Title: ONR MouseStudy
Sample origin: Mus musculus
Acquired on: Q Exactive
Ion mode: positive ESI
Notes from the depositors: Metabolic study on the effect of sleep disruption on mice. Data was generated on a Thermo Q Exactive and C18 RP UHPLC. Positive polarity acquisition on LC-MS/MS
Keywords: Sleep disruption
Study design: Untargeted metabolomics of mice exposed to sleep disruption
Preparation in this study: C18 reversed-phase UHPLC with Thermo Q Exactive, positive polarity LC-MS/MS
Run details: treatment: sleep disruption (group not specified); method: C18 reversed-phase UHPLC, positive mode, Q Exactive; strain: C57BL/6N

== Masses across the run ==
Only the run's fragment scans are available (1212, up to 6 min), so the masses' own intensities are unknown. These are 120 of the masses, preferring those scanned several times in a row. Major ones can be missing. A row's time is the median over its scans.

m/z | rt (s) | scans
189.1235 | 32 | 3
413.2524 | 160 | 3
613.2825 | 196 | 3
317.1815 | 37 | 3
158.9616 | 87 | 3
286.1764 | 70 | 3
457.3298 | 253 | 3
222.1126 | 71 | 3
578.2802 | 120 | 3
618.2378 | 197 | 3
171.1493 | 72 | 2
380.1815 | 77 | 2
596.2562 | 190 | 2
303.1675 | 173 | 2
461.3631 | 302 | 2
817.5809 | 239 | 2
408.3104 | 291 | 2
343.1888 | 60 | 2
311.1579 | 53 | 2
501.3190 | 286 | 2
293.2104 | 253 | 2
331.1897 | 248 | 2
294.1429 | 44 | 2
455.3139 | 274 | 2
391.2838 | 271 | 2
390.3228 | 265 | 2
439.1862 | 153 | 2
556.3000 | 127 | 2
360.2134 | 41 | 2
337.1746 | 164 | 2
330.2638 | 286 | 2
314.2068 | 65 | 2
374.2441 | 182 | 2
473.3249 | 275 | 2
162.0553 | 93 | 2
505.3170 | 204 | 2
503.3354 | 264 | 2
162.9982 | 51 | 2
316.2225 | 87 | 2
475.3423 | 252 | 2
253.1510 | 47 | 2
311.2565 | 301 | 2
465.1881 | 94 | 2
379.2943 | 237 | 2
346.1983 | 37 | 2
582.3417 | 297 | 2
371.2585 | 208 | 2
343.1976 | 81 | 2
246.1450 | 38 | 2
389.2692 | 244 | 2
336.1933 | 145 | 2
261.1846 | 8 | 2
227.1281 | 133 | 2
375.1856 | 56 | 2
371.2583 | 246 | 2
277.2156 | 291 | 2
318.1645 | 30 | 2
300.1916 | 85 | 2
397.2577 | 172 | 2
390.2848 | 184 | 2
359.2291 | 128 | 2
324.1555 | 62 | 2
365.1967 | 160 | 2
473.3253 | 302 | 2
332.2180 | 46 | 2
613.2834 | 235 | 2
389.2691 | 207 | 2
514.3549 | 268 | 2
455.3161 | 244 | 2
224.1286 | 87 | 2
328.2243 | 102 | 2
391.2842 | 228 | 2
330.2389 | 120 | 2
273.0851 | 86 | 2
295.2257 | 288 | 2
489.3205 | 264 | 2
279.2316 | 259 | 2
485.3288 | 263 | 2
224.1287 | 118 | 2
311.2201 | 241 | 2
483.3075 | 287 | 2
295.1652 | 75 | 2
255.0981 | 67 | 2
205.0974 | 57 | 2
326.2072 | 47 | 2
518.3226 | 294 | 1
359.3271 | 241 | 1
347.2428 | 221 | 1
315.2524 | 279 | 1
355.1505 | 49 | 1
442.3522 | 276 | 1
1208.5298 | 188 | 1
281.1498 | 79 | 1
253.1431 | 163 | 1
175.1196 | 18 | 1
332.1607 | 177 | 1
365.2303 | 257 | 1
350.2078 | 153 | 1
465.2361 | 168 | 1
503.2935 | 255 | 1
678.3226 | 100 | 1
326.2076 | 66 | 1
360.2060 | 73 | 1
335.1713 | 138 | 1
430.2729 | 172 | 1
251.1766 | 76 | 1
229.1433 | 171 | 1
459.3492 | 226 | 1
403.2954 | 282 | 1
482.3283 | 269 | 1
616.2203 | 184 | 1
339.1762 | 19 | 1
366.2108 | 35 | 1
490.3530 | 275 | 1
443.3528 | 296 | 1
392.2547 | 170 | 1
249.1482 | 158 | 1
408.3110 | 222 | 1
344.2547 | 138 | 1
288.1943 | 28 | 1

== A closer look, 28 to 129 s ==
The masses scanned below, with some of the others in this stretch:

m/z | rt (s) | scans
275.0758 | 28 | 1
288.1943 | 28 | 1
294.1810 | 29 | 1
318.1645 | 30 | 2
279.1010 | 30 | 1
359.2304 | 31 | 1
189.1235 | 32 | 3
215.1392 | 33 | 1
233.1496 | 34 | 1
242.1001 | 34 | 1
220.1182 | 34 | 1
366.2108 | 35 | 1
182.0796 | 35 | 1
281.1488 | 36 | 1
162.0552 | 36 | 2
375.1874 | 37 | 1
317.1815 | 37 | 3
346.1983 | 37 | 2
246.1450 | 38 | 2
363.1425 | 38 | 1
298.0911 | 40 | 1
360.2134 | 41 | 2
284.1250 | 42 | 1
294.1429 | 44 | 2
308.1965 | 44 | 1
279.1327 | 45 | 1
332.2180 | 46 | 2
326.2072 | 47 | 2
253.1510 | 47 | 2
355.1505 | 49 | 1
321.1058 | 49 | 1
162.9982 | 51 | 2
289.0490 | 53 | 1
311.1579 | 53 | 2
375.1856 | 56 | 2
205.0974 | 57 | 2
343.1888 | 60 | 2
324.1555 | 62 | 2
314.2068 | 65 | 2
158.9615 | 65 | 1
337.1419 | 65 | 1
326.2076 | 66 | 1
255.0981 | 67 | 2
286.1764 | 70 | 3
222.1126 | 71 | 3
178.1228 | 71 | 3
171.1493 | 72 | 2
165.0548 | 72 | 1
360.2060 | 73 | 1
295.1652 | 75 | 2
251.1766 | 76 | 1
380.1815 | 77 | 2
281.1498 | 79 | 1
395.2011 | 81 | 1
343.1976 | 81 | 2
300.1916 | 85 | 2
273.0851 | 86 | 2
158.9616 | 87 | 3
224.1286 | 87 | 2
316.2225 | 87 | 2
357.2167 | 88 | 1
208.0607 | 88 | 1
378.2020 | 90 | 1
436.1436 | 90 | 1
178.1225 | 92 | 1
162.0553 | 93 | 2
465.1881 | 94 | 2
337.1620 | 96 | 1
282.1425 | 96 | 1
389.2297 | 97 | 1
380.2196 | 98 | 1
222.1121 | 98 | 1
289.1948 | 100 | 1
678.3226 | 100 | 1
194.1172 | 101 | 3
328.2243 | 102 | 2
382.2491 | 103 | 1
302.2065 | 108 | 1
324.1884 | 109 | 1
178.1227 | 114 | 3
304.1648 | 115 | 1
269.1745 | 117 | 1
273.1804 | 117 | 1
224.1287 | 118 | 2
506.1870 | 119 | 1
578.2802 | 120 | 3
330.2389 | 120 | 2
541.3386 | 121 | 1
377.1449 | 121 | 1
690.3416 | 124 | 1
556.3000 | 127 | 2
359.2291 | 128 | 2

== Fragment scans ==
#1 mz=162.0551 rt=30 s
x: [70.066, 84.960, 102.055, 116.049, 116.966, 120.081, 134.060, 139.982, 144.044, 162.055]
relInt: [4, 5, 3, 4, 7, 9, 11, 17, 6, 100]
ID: Ion C9H8NO2+, likely [M+H]+ of C9H7NO2; structure open.

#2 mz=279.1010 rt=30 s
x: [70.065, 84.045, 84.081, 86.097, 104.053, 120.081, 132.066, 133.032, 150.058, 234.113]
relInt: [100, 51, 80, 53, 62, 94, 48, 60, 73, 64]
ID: Likely gamma-Glutamylmethionine, CSCCC(NC(=O)CCC(N)C(=O)O)C(=O)O or a close isomer (C10H18N2O5S, [M+H]+).
Ranked candidates for C10H18N2O5S [M+H]+:
  gamma-Glutamylmethionine, CSCCC(NC(=O)CCC(N)C(=O)O)C(=O)O, p=26%
  something else, p=74%
Peak assignments:
  70.065 C4H8N+
  84.045 C4H6NO+
  84.081 C5H10N+
  86.097 C5H12N+
  104.053 C4H10NS+
  120.081 C8H10N+
  132.066 C5H10NO3+
  133.032 C5H9O2S+
  150.058 C5H12NO2S+

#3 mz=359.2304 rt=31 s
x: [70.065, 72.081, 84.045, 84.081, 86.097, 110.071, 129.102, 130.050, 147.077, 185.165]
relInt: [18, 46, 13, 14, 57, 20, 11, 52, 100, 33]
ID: Ion C16H31N4O5+, likely [M+H]+ of C16H30N4O5; structure open.
Ranked candidates for C16H30N4O5 [M+H]+:
  Val-Leu-Gln, CC(C)CC(NC(=O)C(N)C(C)C)C(=O)NC(CCC(N)=O)C(=O)O, p=21%
  Val-Ile-Gln, CCC(C)C(NC(=O)C(N)C(C)C)C(=O)NC(CCC(N)=O)C(=O)O, p=12%
  something else, p=67%
Peak assignments:
  70.065 C4H8N+
  72.081 C4H10N+
  84.045 C4H6NO+
  84.081 C5H10N+
  86.097 C5H12N+
  110.071 C5H8N3+
  129.102 C6H13N2O+
  130.050 C5H8NO3+
  147.077 C5H11N2O3+
  185.165 C10H21N2O+

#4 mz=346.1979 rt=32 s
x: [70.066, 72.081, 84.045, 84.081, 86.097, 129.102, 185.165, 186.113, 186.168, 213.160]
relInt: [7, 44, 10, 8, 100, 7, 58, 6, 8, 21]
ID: Ion C15H28N3O6+, likely [M+H]+ of C15H27N3O6; structure open.
Ranked candidates for C15H27N3O6 [M+H]+:
  Val-Leu-Asp, CC(C)CC(NC(=O)C(N)C(C)C)C(=O)NC(CC(=O)O)C(=O)O, p=11%
  Val-Ile-Asp, CCC(C)C(NC(=O)C(N)C(C)C)C(=O)NC(CC(=O)O)C(=O)O, p=5%
  Leu-Val-Asp, CC(C)CC(N)C(=O)NC(C(=O)NC(CC(=O)O)C(=O)O)C(C)C, p=3%
  something else, p=81%
Peak assignments:
  70.066 C4H8N+
  72.081 C4H10N+
  84.045 C4H6NO+
  84.081 C5H10N+
  86.097 C5H12N+
  129.102 C6H13N2O+
  185.165 C10H21N2O+
  186.113 C9H16NO3+
  213.160 C11H21N2O2+

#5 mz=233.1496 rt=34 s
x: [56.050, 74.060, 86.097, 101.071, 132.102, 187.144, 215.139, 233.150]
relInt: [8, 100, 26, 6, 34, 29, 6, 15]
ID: Ion C10H21N2O4+, likely [M+H]+ of C10H20N2O4; structure open. Likely class: Carboxylic acids and derivatives.
Peak assignments:
  56.050 C3H6N+
  74.060 C3H8NO+
  86.097 C5H12N+
  101.071 C4H9N2O+
  132.102 C6H14NO2+
  187.144 C9H19N2O2+ loss of CH2O2
  215.139 C10H19N2O3+ loss of H2O
  233.150 C10H21N2O4+ precursor

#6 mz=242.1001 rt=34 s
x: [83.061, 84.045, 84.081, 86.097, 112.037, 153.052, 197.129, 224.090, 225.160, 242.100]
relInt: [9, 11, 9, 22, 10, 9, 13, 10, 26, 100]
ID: Ion formula C9H17NNaO5+; adduct and structure open.
Peak assignments:
  84.045 C4H6NO+
  84.081 C5H10N+
  86.097 C5H12N+
  112.037 C3H7NNaO2+
  153.052 C6H10NaO3+ loss of C3H7NO2
  224.090 C9H15NNaO4+ loss of H2O
  242.100 C9H17NNaO5+ precursor

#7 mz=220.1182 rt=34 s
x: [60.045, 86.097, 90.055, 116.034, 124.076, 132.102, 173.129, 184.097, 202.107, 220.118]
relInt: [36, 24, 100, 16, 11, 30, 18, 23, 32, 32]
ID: Tentative: pantothenic acid (C9H17NO5, [M+H]+), CC(C)(CO)C(O)C(=O)NCCC(=O)O, or a close isomer.
Peak assignments:
  86.097 C5H12N+
  90.055 C3H8NO2+
  116.034 C4H6NO3+
  124.076 C7H10NO+
  184.097 C9H14NO3+ loss of 2 H2O
  202.107 C9H16NO4+ loss of H2O
  220.118 C9H18NO5+ precursor

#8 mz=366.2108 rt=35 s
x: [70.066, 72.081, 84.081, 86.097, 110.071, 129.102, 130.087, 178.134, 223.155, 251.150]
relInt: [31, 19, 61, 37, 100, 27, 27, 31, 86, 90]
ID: Ion C17H28N5O4+, likely [M+H]+ of C17H27N5O4; structure open. This scan alone may not settle the call.
Ranked candidates for C17H27N5O4 [M+H]+:
  CC(C)CC(N)C(=O)NC(Cc1cnc[nH]1)C(=O)N1CCCC1C(=O)O, p=4%
  CC(C)CC(NC(=O)C(N)Cc1cnc[nH]1)C(=O)N1CCCC1C(=O)O, p=3%
  CCC(C)C(NC(=O)C(N)Cc1cnc[nH]1)C(=O)N1CCCC1C(=O)O, p=3%
  something else, p=90%
Peak assignments:
  70.066 C4H8N+
  72.081 C4H10N+
  84.081 C5H10N+
  86.097 C5H12N+
  110.071 C5H8N3+
  129.102 C6H13N2O+
  130.087 C6H12NO2+
  178.134 C10H16N3+
  223.155 C11H19N4O+
  251.150 C12H19N4O2+

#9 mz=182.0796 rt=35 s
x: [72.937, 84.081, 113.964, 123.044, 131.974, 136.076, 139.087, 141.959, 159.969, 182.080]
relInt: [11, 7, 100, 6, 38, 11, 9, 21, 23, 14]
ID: Tentative composition C9H12NO3+. This scan alone may not settle the call. Some main peaks are unassigned, so the spectrum may be mixed.

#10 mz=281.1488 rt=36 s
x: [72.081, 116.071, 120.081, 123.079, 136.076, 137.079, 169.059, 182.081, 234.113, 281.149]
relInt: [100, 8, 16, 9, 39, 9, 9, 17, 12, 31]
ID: Likely Val-Tyr, CC(C)C(N)C(=O)NC(Cc1ccc(O)cc1)C(=O)O or a close isomer (C14H20N2O4, [M+H]+).
Peak assignments:
  72.081 C4H10N+
  116.071 C5H10NO2+
  120.081 C8H10N+
  123.079 C8H11O+
  136.076 C8H10NO+
  182.081 C9H12NO3+ loss of C5H9NO
  234.113 C13H16NO3+ loss of CH5NO
  281.149 C14H21N2O4+ precursor

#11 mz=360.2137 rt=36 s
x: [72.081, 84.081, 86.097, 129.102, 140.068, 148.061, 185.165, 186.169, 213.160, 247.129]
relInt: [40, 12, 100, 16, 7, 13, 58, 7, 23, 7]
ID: Tentatively Leu-Val-Glu, CC(C)CC(N)C(=O)NC(C(=O)NC(CCC(=O)O)C(=O)O)C(C)C or a related isomer (C16H29N3O6, [M+H]+).
Ranked candidates for C16H29N3O6 [M+H]+:
  Leu-Val-Glu, CC(C)CC(N)C(=O)NC(C(=O)NC(CCC(=O)O)C(=O)O)C(C)C, p=8%
  Val-Leu-Glu, CC(C)CC(NC(=O)C(N)C(C)C)C(=O)NC(CCC(=O)O)C(=O)O, p=6%
  something else, p=86%
Peak assignments:
  72.081 C4H10N+
  84.081 C5H10N+
  86.097 C5H12N+
  129.102 C6H13N2O+
  148.061 C5H10NO4+
  185.165 C10H21N2O+
  213.160 C11H21N2O2+
  247.129 C10H19N2O5+

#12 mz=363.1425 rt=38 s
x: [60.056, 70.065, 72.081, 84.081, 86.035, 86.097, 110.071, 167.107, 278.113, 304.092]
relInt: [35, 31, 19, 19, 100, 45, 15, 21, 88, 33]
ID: Fragments with one fitting formula: 86.097 C5H12N+, 84.081 C5H10N+, 72.081 C4H10N+, 70.065 C4H8N+. Commonly read as 86.097 (leucine or isoleucine immonium), 84.081 (lysine or pipecolate immonium), 70.065 (proline immonium), though other structures fit. No confident formula. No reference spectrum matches.

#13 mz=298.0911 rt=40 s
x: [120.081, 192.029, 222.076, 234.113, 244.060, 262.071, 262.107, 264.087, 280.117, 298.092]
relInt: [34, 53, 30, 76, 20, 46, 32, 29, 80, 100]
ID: Ion C13H16NO7+, likely [M+H]+ of C13H15NO7; structure open. This scan alone may not settle the call.
Peak assignments:
  120.081 C8H10N+
  192.029 C9H6NO4+
  222.076 C11H12NO4+ loss of C2H4O3
  244.060 C13H10NO4+ loss of 3 H2O
  262.071 C13H12NO5+ loss of 2 H2O
  298.092 C13H16NO7+ precursor

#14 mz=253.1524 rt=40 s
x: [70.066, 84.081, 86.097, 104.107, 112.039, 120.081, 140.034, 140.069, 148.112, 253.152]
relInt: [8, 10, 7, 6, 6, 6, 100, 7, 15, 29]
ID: Ion C11H22N2NaO3+, likely [M+Na]+ of C11H22N2O3; structure open. Some main peaks are unassigned, so the spectrum may be mixed.

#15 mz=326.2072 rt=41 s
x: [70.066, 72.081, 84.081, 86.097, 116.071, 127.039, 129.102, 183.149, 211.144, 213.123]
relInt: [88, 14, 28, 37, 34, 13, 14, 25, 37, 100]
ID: Tentatively Ile-Pro-Pro, CCC(C)C(N)C(=O)N1CCCC1C(=O)N1CCCC1C(=O)O or a related isomer (C16H27N3O4, [M+H]+).
Peak assignments:
  70.066 C4H8N+
  72.081 C4H10N+
  84.081 C5H10N+
  86.097 C5H12N+
  116.071 C5H10NO2+
  127.039 C6H7O3+
  129.102 C6H13N2O+
  183.149 C10H19N2O+
  211.144 C11H19N2O2+
  213.123 C10H17N2O3+

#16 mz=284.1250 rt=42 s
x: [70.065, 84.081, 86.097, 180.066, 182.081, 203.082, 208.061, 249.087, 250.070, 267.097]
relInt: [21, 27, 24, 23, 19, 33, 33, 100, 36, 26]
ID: Tentative composition C12H18N3O5+. This scan alone may not settle the call.
Peak assignments:
  70.065 C4H8N+
  84.081 C5H10N+
  86.097 C5H12N+
  180.066 C9H10NO3+
  182.081 C9H12NO3+
  203.082 C11H11N2O2+
  208.061 C10H10NO4+ loss of C2H8N2O
  249.087 C12H13N2O4+ loss of H2O + NH3
  267.097 C12H15N2O5+ loss of NH3

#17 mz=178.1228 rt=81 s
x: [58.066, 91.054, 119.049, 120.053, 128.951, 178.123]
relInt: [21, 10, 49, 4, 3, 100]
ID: Ion formula C11H16NO+; adduct and structure open.
Ranked candidates for C11H16NO [M]+:
  (3-formylphenyl)methyl-trimethylazanium, C[N+](C)(C)Cc1cccc(C=O)c1, p=18%
  (2-formylphenyl)methyl-trimethylazanium, C[N+](C)(C)Cc1ccccc1C=O, p=18%
  trimethyl(phenacyl)azanium, C[N+](C)(C)CC(=O)c1ccccc1, p=16%
  (4-formylphenyl)methyl-trimethylazanium, C[N+](C)(C)Cc1ccc(C=O)cc1, p=4%
  something else, p=44%
Peak assignments:
  58.066 C3H8N+
  91.054 C7H7+ loss of C4H9NO
  119.049 C8H7O+ loss of C3H9N
  178.123 C11H16NO+ precursor

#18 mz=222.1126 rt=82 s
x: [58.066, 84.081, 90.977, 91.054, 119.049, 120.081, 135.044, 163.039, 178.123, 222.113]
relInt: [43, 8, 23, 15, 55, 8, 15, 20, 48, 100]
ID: Ion formula C12H16NO3+; adduct and structure open.
Ranked candidates for C12H16NO3 [M]+:
  C[N+](C)(C)CC(=O)c1ccc(C(=O)O)cc1 (in silico), p=9%
  C[N+](C)(C)C(C(=O)O)C(=O)c1ccccc1 (in silico), p=7%
  something else, p=84%
Peak assignments:
  58.066 C3H8N+
  84.081 C5H10N+
  91.054 C7H7+
  119.049 C8H7O+
  120.081 C8H10N+
  135.044 C8H7O2+ loss of C4H9NO
  163.039 C9H7O3+ loss of C3H9N
  178.123 C11H16NO+ loss of CO2
  222.113 C12H16NO3+ precursor

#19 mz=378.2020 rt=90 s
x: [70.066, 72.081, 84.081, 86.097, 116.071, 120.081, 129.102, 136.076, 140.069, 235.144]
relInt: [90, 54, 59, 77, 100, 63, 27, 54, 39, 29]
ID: Tentatively Val-Tyr-Pro, CC(C)C(N)C(=O)NC(Cc1ccc(O)cc1)C(=O)N1CCCC1C(=O)O or a related isomer (C19H27N3O5, [M+H]+).
Ranked candidates for C19H27N3O5 [M+H]+:
  Val-Tyr-Pro, CC(C)C(N)C(=O)NC(Cc1ccc(O)cc1)C(=O)N1CCCC1C(=O)O, p=25%
  Tyr-Val-Pro, CC(C)C(NC(=O)C(N)Cc1ccc(O)cc1)C(=O)N1CCCC1C(=O)O, p=21%
  something else, p=54%
Peak assignments:
  70.066 C4H8N+
  72.081 C4H10N+
  84.081 C5H10N+
  86.097 C5H12N+
  116.071 C5H10NO2+
  120.081 C8H10N+
  129.102 C6H13N2O+
  136.076 C8H10NO+
  235.144 C13H19N2O2+

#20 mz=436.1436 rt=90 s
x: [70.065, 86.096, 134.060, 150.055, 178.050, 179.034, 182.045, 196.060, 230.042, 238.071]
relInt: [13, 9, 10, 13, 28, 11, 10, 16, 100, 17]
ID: Candidate ion formulas, none certain: C17H26NO12+, score 0.78. Under C17H26NO12+: assigned ions: 238.071 C11H12NO5+, 196.060 C9H10NO4+, 182.045 C8H8NO4+, 179.034 C9H7O4+, 178.050 C9H8NO3+, 150.055 C8H8NO2+, 134.060 C8H8NO+, 86.096 C5H12N+, 70.065 C4H8N+. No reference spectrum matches.

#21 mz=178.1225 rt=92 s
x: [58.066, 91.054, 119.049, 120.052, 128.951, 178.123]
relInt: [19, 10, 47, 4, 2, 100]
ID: Ion formula C11H16NO+; adduct and structure open. Likely class: Benzene and substituted derivatives.
Ranked candidates for C11H16NO [M]+:
  (3-formylphenyl)methyl-trimethylazanium, C[N+](C)(C)Cc1cccc(C=O)c1, p=34%
  (2-formylphenyl)methyl-trimethylazanium, C[N+](C)(C)Cc1ccccc1C=O, p=27%
  trimethyl(phenacyl)azanium, C[N+](C)(C)CC(=O)c1ccccc1, p=16%
  (4-formylphenyl)methyl-trimethylazanium, C[N+](C)(C)Cc1ccc(C=O)cc1, p=4%
  something else, p=19%
Peak assignments:
  58.066 C3H8N+
  91.054 C7H7+ loss of C4H9NO
  119.049 C8H7O+ loss of C3H9N
  178.123 C11H16NO+ precursor

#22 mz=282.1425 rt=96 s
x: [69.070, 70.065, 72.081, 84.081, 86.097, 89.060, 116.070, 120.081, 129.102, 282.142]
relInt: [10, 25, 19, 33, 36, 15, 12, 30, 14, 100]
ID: Candidate ion formulas, none certain: C13H20N3O4+, score 0.54. If right, neutral C13H19N3O4, [M+H]+. Under C13H20N3O4+: assigned product ions: 129.102 C6H13N2O+, 120.081 C8H10N+, 116.070 C5H10NO2+, 89.060 C4H9O2+, 86.097 C5H12N+, 84.081 C5H10N+, 72.081 C4H10N+, 70.065 C4H8N+, 69.070 C5H9+. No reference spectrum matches.

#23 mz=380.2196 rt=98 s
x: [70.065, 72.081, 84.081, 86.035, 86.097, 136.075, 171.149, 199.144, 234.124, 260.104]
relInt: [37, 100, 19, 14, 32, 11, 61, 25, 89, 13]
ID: Tentatively Val-Val-Tyr, CC(C)C(N)C(=O)NC(C(=O)NC(Cc1ccc(O)cc1)C(=O)O)C(C)C or a related isomer (C19H29N3O5, [M+H]+). Likely class: Polypeptides. This scan alone may not settle the call.
Peak assignments:
  70.065 C4H8N+
  72.081 C4H10N+
  84.081 C5H10N+
  86.097 C5H12N+
  136.075 C8H10NO+
  171.149 C9H19N2O+
  199.144 C10H19N2O2+
  234.124 C12H16N3O2+

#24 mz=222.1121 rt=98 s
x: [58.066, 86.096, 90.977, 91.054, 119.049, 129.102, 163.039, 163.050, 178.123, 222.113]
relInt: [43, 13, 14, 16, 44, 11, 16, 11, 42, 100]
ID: Ion formula C12H16NO3+; adduct and structure open.
Ranked candidates for C12H16NO3 [M]+:
  C[N+](C)(C)CC(=O)c1ccc(C(=O)O)cc1 (in silico), p=9%
  C[N+](C)(C)C(C(=O)O)C(=O)c1ccccc1 (in silico), p=7%
  something else, p=84%
Peak assignments:
  58.066 C3H8N+
  86.096 C5H12N+
  91.054 C7H7+
  119.049 C8H7O+
  163.039 C9H7O3+ loss of C3H9N
  178.123 C11H16NO+ loss of CO2
  222.113 C12H16NO3+ precursor

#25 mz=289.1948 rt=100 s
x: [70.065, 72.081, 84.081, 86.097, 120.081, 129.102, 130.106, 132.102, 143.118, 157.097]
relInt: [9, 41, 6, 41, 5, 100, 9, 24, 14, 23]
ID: Ion C13H26N3O4+, likely [M+H]+ of C13H25N3O4; structure open. The selected precursor is its M+1 isotope peak.

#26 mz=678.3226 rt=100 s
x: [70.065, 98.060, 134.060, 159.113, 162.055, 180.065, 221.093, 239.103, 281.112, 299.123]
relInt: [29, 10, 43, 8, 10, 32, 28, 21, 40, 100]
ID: Fragments with one fitting formula: 70.065 C4H8N+. Commonly read as 70.065 (proline immonium), though other structures fit. No confident formula. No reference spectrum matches.

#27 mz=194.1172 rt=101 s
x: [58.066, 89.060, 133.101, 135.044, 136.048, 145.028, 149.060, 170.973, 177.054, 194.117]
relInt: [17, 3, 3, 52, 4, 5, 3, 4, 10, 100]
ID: Ion formula C11H16NO2+; adduct and structure open.
Ranked candidates for C11H16NO2 [M]+:
  (4-carboxyphenyl)methyl-trimethylazanium, C[N+](C)(C)Cc1ccc(C(=O)O)cc1, p=15%
  something else, p=85%
Peak assignments:
  58.066 C3H8N+
  133.101 C10H13+ loss of CH3NO2
  135.044 C8H7O2+ loss of C3H9N
  149.060 C9H9O2+ loss of C2H7N
  194.117 C11H16NO2+ precursor

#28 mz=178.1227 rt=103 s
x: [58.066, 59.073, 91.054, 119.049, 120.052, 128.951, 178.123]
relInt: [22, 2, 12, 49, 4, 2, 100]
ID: Ion formula C11H16NO+; adduct and structure open. Likely class: Benzene and substituted derivatives.
Ranked candidates for C11H16NO [M]+:
  (3-formylphenyl)methyl-trimethylazanium, C[N+](C)(C)Cc1cccc(C=O)c1, p=34%
  (2-formylphenyl)methyl-trimethylazanium, C[N+](C)(C)Cc1ccccc1C=O, p=27%
  trimethyl(phenacyl)azanium, C[N+](C)(C)CC(=O)c1ccccc1, p=16%
  (4-formylphenyl)methyl-trimethylazanium, C[N+](C)(C)Cc1ccc(C=O)cc1, p=4%
  something else, p=19%
Peak assignments:
  58.066 C3H8N+
  91.054 C7H7+ loss of C4H9NO
  119.049 C8H7O+ loss of C3H9N
  178.123 C11H16NO+ precursor

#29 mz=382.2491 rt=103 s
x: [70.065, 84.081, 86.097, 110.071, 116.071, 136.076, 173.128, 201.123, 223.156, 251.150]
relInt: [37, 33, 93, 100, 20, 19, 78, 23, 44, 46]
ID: Fragments with one fitting formula: 116.071 C5H10NO2+, 86.097 C5H12N+, 84.081 C5H10N+, 70.065 C4H8N+. Commonly read as 86.097 (leucine or isoleucine immonium), 84.081 (lysine or pipecolate immonium), 70.065 (proline immonium), though other structures fit. No confident formula. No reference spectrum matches.

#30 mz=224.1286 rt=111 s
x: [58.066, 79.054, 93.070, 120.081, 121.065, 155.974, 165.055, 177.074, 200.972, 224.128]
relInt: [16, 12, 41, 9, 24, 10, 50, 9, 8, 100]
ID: Ion formula C12H18NO3+; adduct and structure open.
Peak assignments:
  58.066 C3H8N+
  79.054 C6H7+
  93.070 C7H9+
  120.081 C8H10N+
  121.065 C8H9O+
  165.055 C9H9O3+ loss of C3H9N
  224.128 C12H18NO3+ precursor

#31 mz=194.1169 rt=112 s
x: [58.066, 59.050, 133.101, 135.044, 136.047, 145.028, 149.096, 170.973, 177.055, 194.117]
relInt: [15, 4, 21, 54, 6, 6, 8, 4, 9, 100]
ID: Ion formula C11H16NO2+; adduct and structure open.
Peak assignments:
  58.066 C3H8N+
  59.050 C3H7O+
  133.101 C10H13+ loss of CH3NO2
  135.044 C8H7O2+ loss of C3H9N
  149.096 C10H13O+ loss of CH3NO
  194.117 C11H16NO2+ precursor

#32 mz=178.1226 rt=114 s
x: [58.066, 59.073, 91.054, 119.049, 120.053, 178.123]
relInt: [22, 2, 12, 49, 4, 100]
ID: Ion formula C11H16NO+; adduct and structure open. Likely class: Benzene and substituted derivatives.
Ranked candidates for C11H16NO [M]+:
  (3-formylphenyl)methyl-trimethylazanium, C[N+](C)(C)Cc1cccc(C=O)c1, p=34%
  (2-formylphenyl)methyl-trimethylazanium, C[N+](C)(C)Cc1ccccc1C=O, p=27%
  trimethyl(phenacyl)azanium, C[N+](C)(C)CC(=O)c1ccccc1, p=16%
  (4-formylphenyl)methyl-trimethylazanium, C[N+](C)(C)Cc1ccc(C=O)cc1, p=4%
  something else, p=19%
Peak assignments:
  58.066 C3H8N+
  91.054 C7H7+ loss of C4H9NO
  119.049 C8H7O+ loss of C3H9N
  178.123 C11H16NO+ precursor

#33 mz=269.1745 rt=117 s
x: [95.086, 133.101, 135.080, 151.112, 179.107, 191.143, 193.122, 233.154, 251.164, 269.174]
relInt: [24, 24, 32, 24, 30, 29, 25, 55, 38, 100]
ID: Ion formula C15H25O4+; adduct and structure open.
Peak assignments:
  95.086 C7H11+
  133.101 C10H13+
  135.080 C9H11O+
  151.112 C10H15O+
  179.107 C11H15O2+ loss of C4H10O2
  191.143 C13H19O+ loss of C2H6O3
  193.122 C12H17O2+ loss of C3H8O2
  233.154 C15H21O2+ loss of 2 H2O
  251.164 C15H23O3+ loss of H2O
  269.174 C15H25O4+ precursor

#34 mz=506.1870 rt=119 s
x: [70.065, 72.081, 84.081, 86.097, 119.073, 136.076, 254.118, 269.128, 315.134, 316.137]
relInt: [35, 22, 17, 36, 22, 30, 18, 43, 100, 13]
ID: Fragments with one fitting formula: 86.097 C5H12N+, 84.081 C5H10N+, 72.081 C4H10N+, 70.065 C4H8N+. Commonly read as 86.097 (leucine or isoleucine immonium), 84.081 (lysine or pipecolate immonium), 70.065 (proline immonium), though other structures fit. No confident formula. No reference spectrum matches.

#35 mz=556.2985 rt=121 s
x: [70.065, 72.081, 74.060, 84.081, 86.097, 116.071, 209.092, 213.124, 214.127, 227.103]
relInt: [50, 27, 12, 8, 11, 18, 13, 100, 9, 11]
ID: Ion C25H42N5O9+, likely [M+H]+ of C25H41N5O9; structure open. Likely class: Polypeptides.
Ranked candidates for C25H41N5O9 [M+H]+:
  CC(=O)NC(C(=O)NC(C(=O)NC(C(=O)N1CCCC1C(=O)N1CCCC1C(=O)O)C(C)C)C(C)O)C(C)O (in silico), p=20%
  something else, p=80%
Peak assignments:
  70.065 C4H8N+
  72.081 C4H10N+
  74.060 C3H8NO+
  84.081 C5H10N+
  86.097 C5H12N+
  116.071 C5H10NO2+
  209.092 C10H13N2O3+
  213.124 C10H17N2O3+
  227.103 C10H15N2O4+

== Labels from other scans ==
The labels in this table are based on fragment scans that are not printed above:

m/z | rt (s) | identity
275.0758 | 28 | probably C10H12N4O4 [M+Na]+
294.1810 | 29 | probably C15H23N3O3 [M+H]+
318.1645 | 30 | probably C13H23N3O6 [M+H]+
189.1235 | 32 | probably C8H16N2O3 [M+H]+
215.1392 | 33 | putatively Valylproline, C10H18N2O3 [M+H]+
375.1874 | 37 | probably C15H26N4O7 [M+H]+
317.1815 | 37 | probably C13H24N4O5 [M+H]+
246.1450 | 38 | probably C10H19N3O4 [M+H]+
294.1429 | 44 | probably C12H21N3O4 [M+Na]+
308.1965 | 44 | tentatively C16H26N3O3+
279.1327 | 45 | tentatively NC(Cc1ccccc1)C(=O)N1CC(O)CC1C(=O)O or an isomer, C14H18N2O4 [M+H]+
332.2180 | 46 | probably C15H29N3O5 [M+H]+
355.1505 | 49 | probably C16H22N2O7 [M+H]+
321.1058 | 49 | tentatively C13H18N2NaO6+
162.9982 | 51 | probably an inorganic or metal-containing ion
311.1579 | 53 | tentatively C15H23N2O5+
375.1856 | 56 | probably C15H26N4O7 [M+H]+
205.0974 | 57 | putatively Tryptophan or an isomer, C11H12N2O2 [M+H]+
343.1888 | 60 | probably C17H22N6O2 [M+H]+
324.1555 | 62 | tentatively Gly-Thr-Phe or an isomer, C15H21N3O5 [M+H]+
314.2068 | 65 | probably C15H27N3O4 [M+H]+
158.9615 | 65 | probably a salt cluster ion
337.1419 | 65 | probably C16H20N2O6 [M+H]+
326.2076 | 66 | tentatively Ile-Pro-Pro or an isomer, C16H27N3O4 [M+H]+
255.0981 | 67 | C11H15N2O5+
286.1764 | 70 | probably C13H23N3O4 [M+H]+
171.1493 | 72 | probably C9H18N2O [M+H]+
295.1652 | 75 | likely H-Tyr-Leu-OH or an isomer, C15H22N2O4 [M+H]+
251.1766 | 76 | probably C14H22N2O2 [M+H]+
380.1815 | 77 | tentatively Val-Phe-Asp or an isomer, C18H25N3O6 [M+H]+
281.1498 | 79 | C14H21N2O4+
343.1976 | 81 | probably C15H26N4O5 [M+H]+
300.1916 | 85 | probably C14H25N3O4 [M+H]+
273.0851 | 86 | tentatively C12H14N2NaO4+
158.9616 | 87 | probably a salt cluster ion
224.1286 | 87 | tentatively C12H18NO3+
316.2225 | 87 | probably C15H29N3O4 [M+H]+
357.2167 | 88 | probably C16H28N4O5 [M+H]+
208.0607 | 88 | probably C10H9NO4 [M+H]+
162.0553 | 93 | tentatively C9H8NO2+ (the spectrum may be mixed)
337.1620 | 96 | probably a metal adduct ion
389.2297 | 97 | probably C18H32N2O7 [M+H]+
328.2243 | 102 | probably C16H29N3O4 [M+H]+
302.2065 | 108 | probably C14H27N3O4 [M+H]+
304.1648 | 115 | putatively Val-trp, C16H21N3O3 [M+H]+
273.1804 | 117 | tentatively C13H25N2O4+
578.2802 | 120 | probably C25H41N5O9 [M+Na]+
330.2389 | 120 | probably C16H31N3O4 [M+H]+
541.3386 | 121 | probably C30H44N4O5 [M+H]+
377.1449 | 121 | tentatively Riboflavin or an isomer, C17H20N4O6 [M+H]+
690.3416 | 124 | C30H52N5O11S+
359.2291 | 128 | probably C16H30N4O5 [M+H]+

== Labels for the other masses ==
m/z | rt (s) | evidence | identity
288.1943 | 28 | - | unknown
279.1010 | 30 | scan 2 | likely gamma-Glutamylmethionine or an isomer, C10H18N2O5S [M+H]+
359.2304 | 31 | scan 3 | probably C16H30N4O5 [M+H]+
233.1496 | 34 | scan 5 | probably C10H20N2O4 [M+H]+
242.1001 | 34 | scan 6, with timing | probably [M+Na]+ of the molecule that gives 220.1182 (tentatively pantothenic acid or an isomer)
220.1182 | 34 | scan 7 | tentatively pantothenic acid or an isomer, C9H17NO5 [M+H]+
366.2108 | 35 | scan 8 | probably C17H27N5O4 [M+H]+
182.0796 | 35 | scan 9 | tentatively C9H12NO3+ (the spectrum may be mixed)
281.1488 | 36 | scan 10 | likely Val-Tyr or an isomer, C14H20N2O4 [M+H]+
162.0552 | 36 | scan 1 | probably C9H7NO2 [M+H]+
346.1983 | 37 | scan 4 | probably C15H27N3O6 [M+H]+
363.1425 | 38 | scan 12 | unknown
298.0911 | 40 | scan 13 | probably C13H15NO7 [M+H]+
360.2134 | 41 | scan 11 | tentatively Leu-Val-Glu or an isomer, C16H29N3O6 [M+H]+
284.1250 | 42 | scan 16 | tentatively C12H18N3O5+
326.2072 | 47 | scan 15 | tentatively Ile-Pro-Pro or an isomer, C16H27N3O4 [M+H]+
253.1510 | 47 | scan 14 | probably C11H22N2O3 [M+Na]+ (the spectrum may be mixed)
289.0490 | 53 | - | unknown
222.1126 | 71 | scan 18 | C12H16NO3+
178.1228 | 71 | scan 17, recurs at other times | C11H16NO+ (perhaps background, or a peak's tail)
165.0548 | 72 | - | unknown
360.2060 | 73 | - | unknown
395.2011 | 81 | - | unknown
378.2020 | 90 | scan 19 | tentatively Val-Tyr-Pro or an isomer, C19H27N3O5 [M+H]+
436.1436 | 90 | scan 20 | unknown
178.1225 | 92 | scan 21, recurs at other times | C11H16NO+ (perhaps background, or a peak's tail)
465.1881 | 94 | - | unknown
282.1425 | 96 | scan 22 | unknown
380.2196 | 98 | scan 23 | tentatively Val-Val-Tyr or an isomer, C19H29N3O5 [M+H]+
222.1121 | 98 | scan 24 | C12H16NO3+
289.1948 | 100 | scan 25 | perhaps an isotope peak of C13H26N3O4+
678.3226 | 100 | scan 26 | unknown
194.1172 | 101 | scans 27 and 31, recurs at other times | C11H16NO2+ (perhaps background, or a peak's tail)
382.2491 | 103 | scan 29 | unknown
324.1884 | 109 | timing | probably [M+Na]+ of the molecule that gives 302.2065 (C14H27N3O4)
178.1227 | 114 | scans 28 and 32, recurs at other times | C11H16NO+ (perhaps background, or a peak's tail)
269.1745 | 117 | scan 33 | C15H25O4+
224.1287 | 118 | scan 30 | C12H18NO3+
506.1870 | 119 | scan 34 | unknown
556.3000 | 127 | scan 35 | probably C25H41N5O9 [M+H]+

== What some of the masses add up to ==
- At 34 s, 2 masses probably come from one molecule, tentatively pantothenic acid or an isomer (C9H17NO5): 220.1182 [M+H]+ and 242.1001 [M+Na]+.
- At 108 s, 2 masses probably come from one molecule, C14H27N3O4: 302.2065 [M+H]+ and 324.1884 [M+Na]+.